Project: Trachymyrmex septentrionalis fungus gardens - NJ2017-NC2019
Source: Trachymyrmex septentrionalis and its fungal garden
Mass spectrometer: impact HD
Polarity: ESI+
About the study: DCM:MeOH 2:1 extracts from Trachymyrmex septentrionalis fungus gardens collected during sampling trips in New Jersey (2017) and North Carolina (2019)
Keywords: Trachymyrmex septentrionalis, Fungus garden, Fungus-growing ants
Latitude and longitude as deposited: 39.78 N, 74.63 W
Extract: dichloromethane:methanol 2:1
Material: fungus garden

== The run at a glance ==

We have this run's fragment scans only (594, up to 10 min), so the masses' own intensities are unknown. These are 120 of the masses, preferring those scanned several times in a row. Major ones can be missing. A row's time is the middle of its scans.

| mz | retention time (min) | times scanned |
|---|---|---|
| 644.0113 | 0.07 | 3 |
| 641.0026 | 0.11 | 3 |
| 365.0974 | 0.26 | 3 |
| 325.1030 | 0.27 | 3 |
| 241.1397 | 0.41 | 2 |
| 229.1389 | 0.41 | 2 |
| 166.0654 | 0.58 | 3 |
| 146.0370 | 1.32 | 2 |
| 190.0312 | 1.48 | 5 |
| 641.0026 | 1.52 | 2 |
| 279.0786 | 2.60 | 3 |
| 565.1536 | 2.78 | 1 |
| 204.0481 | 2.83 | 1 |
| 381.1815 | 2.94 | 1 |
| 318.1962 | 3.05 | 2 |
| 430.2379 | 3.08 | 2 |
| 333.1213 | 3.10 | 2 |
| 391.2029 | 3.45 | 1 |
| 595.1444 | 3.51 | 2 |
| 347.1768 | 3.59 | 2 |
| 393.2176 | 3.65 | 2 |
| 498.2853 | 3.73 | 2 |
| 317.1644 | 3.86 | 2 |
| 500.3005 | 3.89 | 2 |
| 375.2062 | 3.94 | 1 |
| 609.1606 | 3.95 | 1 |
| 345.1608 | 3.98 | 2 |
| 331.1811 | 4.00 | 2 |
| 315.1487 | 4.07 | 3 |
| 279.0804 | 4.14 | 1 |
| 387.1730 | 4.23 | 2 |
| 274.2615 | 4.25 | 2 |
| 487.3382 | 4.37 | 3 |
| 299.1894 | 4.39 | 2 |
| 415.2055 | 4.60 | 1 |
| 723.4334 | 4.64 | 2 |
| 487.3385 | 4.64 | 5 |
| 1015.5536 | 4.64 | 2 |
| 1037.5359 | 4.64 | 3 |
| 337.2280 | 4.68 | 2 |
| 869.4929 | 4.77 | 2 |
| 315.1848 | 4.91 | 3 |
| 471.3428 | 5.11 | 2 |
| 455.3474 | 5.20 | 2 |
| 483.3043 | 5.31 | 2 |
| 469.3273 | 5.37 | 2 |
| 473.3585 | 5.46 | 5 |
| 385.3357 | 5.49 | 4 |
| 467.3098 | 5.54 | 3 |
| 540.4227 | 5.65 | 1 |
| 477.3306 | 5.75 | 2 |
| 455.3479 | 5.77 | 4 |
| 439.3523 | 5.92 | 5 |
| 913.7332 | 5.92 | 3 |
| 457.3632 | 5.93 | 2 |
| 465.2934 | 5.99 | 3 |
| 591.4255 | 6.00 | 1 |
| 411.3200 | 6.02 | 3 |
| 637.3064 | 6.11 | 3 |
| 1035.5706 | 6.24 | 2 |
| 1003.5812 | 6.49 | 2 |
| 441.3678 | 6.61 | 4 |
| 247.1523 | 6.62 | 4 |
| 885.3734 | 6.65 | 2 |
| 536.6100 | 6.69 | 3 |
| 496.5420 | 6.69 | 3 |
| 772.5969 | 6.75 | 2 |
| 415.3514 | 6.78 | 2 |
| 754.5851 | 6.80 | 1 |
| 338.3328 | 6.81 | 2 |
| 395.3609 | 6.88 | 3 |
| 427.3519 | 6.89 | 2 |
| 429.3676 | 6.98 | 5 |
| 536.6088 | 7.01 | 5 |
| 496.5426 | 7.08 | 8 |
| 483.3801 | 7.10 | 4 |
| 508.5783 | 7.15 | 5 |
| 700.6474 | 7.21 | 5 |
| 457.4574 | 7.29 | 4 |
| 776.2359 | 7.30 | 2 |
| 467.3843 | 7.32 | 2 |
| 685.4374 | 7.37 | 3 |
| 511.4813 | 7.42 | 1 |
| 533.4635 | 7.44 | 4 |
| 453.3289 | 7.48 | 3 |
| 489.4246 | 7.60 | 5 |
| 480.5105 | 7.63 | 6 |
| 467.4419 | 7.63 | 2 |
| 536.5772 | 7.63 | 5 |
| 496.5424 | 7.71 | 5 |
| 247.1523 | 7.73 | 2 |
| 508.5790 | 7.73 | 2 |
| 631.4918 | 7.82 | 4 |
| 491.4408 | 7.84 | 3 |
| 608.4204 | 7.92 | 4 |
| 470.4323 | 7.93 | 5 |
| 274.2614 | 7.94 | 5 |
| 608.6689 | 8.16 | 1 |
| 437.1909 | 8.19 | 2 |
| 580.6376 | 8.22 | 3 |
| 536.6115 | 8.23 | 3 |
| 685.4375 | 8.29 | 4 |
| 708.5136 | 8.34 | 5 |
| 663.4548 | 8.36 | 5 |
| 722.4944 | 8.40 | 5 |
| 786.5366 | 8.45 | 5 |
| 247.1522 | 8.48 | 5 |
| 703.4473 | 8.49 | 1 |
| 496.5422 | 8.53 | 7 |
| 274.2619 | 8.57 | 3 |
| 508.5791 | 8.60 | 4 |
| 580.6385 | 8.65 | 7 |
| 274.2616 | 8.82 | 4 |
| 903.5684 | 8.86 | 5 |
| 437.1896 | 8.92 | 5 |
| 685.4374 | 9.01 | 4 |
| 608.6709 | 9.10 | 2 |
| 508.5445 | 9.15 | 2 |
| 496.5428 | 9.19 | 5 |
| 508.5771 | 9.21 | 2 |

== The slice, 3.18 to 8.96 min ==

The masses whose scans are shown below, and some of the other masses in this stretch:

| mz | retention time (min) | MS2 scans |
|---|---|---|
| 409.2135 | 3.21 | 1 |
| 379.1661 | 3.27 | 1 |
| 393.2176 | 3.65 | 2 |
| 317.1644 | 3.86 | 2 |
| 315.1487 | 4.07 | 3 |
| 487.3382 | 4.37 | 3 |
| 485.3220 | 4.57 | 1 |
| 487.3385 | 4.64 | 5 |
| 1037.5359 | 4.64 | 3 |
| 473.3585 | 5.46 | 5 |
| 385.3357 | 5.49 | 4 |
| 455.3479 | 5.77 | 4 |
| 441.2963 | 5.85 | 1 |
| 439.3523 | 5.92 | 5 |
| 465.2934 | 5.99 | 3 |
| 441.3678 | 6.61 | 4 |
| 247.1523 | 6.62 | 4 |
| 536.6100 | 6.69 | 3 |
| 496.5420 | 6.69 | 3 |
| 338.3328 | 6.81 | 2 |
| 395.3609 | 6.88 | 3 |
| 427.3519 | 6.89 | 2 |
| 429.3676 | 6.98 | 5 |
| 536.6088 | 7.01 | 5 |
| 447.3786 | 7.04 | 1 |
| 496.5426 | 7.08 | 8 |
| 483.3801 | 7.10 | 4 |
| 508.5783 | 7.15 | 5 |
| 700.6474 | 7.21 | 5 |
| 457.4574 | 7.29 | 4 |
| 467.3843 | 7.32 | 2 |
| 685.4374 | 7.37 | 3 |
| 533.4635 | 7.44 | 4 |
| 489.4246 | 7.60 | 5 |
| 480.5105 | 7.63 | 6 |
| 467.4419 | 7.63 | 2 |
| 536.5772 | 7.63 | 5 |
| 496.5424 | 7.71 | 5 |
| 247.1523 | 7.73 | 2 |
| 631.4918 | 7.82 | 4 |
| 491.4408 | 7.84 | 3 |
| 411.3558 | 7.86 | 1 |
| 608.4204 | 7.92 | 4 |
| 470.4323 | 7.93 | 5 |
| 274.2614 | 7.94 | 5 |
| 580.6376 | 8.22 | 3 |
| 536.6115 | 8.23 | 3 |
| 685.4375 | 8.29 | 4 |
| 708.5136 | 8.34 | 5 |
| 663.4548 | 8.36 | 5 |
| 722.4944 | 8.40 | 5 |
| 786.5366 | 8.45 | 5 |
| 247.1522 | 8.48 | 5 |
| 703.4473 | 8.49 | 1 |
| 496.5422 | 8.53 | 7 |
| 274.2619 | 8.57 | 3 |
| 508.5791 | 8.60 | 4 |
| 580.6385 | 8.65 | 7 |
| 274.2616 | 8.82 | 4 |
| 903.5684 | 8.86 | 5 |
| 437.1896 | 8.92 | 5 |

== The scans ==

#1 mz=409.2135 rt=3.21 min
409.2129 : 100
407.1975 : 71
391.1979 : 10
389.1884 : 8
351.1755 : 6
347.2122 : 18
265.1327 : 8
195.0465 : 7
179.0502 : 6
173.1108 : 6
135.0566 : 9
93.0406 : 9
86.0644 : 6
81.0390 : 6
Ion formula probably C24H29N2O4+. A better scan would help confirm this.

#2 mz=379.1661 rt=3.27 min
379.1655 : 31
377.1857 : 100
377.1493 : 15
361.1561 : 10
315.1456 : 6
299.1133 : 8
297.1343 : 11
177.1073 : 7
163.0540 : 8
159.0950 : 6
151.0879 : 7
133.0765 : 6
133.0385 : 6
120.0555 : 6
Low-mass fragments fit 133.0765 C8H9N2+, 120.0555 C6H6N3+.

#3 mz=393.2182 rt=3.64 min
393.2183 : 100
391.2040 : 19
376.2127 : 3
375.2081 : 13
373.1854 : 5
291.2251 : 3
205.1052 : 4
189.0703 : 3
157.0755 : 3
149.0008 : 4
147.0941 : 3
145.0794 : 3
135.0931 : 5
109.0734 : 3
C24H29N2O3+; most likely C24H28N2O3 as [M+H]+. No structure assigned.

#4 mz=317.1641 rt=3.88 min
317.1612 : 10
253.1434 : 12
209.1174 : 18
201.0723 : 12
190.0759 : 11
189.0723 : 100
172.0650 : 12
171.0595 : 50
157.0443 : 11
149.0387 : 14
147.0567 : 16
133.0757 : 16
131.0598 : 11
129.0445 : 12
Low-mass fragments fit 133.0757 C8H9N2+, 129.0445 C8H5N2+.

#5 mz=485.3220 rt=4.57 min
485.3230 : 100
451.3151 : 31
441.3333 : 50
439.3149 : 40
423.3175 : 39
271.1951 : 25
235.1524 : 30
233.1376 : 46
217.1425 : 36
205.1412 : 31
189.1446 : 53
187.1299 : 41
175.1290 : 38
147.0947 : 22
Losses from the precursor: CH2O2 to 439.3149.

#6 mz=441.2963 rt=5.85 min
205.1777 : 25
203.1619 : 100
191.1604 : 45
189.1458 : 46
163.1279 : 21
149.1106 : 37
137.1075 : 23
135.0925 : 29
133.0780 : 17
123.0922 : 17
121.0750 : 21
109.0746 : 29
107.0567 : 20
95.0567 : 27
Low-mass fragments fit 137.1075 C8H13N2+, 123.0922 C7H11N2+.

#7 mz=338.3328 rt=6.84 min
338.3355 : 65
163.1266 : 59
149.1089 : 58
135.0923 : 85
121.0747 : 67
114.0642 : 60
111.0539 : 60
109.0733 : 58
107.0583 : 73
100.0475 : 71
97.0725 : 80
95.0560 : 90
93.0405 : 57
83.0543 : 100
No confident match or formula.

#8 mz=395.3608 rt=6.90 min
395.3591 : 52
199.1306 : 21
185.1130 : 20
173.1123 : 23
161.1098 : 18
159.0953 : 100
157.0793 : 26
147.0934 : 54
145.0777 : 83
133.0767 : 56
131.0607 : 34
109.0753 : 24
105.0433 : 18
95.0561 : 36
Low-mass fragments fit 131.0607 C8H7N2+.

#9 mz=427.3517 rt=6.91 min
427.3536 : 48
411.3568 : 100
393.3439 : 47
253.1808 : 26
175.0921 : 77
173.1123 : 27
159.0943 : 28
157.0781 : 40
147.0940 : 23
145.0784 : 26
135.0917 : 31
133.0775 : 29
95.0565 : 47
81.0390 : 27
Low-mass fragments fit 135.0917 C8H11N2+.

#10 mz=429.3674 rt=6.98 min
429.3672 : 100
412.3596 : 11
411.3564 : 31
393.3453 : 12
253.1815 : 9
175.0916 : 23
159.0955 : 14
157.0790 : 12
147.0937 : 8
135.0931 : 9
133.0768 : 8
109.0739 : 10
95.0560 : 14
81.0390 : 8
Losses from the precursor: H2O to 411.3564, 2 H2O to 393.3453.

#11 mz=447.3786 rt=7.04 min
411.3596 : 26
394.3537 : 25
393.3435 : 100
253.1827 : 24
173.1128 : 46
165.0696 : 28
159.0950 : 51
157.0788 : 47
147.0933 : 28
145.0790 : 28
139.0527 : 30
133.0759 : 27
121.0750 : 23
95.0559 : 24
Low-mass fragments fit 133.0759 C8H9N2+.

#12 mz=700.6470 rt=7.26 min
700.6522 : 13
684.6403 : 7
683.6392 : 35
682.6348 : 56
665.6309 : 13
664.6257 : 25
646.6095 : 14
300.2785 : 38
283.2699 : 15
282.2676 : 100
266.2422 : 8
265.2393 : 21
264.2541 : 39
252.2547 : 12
Ion formula probably C42H86NO6+. A better scan would help confirm this.

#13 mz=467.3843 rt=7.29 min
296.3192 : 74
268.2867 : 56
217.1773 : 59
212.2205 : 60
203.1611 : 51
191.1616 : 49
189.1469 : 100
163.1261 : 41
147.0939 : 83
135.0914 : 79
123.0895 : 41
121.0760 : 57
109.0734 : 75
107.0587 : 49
Low-mass fragments fit 135.0914 C8H11N2+, 121.0760 C7H9N2+.

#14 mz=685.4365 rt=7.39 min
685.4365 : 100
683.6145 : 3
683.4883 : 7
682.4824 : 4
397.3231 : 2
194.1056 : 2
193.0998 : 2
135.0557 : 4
Ion formula C42H63NaO4P+; adduct and structure open. Another ion of the same compound would help confirm this.

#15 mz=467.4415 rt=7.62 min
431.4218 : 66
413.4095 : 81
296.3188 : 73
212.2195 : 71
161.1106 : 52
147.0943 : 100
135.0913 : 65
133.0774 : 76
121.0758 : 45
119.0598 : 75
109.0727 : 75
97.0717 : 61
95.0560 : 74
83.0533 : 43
Losses from the precursor: 3 H2O to 413.4095. Low-mass fragments fit 135.0913 C8H11N2+, 121.0758 C7H9N2+.

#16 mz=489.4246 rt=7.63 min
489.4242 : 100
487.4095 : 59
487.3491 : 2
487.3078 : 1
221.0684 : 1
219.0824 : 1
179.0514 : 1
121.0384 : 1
Ranked ion formulas (unconfirmed): C31H57N2S+, score 0.11.

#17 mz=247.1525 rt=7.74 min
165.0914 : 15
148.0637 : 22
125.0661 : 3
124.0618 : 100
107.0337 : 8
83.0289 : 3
Low-mass fragments fit 107.0337 C3H7O4+.

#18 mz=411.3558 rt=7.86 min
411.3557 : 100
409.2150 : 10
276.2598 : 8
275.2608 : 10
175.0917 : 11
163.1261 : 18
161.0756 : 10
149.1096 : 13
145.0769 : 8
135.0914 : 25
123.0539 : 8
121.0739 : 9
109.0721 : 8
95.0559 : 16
Low-mass fragments fit 135.0914 C8H11N2+.

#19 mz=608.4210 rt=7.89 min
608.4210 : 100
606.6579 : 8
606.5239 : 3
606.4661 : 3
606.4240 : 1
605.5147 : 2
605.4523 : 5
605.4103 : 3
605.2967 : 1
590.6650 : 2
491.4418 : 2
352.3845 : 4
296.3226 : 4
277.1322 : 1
Ion formula probably C36H60NNaO3P+. Another ion of the same compound would help confirm this.

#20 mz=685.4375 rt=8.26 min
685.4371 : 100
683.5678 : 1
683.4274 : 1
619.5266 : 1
Ion formula C42H63NaO4P+; adduct and structure open. Another ion of the same compound would help confirm this.

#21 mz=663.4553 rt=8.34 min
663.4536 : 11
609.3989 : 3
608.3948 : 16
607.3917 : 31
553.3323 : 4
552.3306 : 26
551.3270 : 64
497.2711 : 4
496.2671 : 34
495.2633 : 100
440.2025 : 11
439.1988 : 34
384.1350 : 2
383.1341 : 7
Tris(2,4-di-tert-butylphenyl)phosphate, C42H63O4P, [M+H]+, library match (level 2). SMILES CC(C)(C)c1ccc(OP(=O)(Oc2ccc(C(C)(C)C)cc2C(C)(C)C)Oc2ccc(C(C)(C)C)cc2C(C)(C)C)c(C(C)(C)C)c1. (Organic acids and derivatives > Organic phosphoric acids and derivatives).
Assigned peaks: 551.3270: C34H48O4P+; 607.3917: C38H56O4P+ (C4H8 lost); 663.4536: C42H64O4P+ precursor

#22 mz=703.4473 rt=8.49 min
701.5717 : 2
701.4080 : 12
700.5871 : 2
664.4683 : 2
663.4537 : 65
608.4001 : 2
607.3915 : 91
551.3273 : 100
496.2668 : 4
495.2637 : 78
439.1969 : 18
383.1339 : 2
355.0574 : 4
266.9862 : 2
Ion formula probably C42H65NaO5P+.
Assigned peaks: 495.2637: C28H41NaO4P+; 607.3915: C38H56O4P+ (C4H9NaO lost); 663.4537: C42H64O4P+ (HNaO lost)

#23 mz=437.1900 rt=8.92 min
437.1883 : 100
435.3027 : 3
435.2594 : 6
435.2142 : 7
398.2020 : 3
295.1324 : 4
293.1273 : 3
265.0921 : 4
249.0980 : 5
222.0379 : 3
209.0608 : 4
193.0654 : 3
Ion formula probably C25H29N2O3S+. A better scan would help confirm this.

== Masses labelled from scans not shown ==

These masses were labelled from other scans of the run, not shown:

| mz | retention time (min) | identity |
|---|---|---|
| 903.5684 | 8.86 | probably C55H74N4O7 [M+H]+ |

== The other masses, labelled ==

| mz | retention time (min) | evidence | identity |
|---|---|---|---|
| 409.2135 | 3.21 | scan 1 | tentatively C24H29N2O4+ |
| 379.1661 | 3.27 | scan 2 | unknown |
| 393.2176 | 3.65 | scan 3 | probably C24H28N2O3 [M+H]+ |
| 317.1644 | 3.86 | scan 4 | unknown |
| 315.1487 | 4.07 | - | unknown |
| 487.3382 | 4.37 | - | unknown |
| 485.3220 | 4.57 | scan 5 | unknown |
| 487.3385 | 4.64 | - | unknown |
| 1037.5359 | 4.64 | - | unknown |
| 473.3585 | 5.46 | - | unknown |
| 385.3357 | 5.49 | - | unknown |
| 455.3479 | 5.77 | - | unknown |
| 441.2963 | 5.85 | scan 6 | unknown |
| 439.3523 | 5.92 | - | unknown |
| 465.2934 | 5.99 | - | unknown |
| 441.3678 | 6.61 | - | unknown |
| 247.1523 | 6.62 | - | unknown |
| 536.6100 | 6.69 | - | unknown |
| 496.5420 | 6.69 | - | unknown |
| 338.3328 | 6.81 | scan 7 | unknown |
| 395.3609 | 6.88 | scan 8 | unknown |
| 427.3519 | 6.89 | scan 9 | unknown |
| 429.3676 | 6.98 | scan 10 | unknown |
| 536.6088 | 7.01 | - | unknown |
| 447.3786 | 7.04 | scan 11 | unknown |
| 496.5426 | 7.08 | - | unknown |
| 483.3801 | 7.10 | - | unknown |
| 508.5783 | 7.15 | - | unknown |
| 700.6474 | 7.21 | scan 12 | tentatively C42H86NO6+ |
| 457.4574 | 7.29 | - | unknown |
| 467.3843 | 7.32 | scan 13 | unknown |
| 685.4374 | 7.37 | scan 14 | probably C42H63NaO4P+ |
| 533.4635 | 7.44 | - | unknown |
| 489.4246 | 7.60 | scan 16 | unknown |
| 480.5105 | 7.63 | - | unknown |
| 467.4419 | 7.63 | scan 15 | unknown |
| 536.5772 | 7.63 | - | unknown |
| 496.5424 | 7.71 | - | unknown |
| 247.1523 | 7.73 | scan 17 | unknown |
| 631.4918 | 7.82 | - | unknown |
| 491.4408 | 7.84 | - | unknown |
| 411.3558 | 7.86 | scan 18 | unknown |
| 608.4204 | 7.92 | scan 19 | tentatively C36H60NNaO3P+ |
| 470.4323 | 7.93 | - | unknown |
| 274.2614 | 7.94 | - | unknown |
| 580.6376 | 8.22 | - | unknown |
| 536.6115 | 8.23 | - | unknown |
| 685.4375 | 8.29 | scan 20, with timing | probably [M+Na]+ of the molecule that gives 663.4548 (putatively Tris(2,4-di-tert-butylphenyl)phosphate), usually a lab contaminant |
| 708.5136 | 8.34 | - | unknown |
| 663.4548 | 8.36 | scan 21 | putatively Tris(2,4-di-tert-butylphenyl)phosphate, C42H63O4P [M+H]+, usually a lab contaminant |
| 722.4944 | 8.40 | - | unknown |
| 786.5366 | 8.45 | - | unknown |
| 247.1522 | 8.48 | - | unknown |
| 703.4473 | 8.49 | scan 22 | tentatively C42H65NaO5P+ |
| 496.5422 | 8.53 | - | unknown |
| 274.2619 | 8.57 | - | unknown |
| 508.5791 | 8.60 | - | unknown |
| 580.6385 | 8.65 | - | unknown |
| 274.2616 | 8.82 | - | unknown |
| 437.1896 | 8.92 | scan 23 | tentatively C25H29N2O3S+ |

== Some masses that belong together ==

- At 8.36 min, 2 masses probably come from one molecule, putatively Tris(2,4-di-tert-butylphenyl)phosphate (C42H63O4P), usually a lab contaminant: 663.4548 [M+H]+ and 685.4375 [M+Na]+.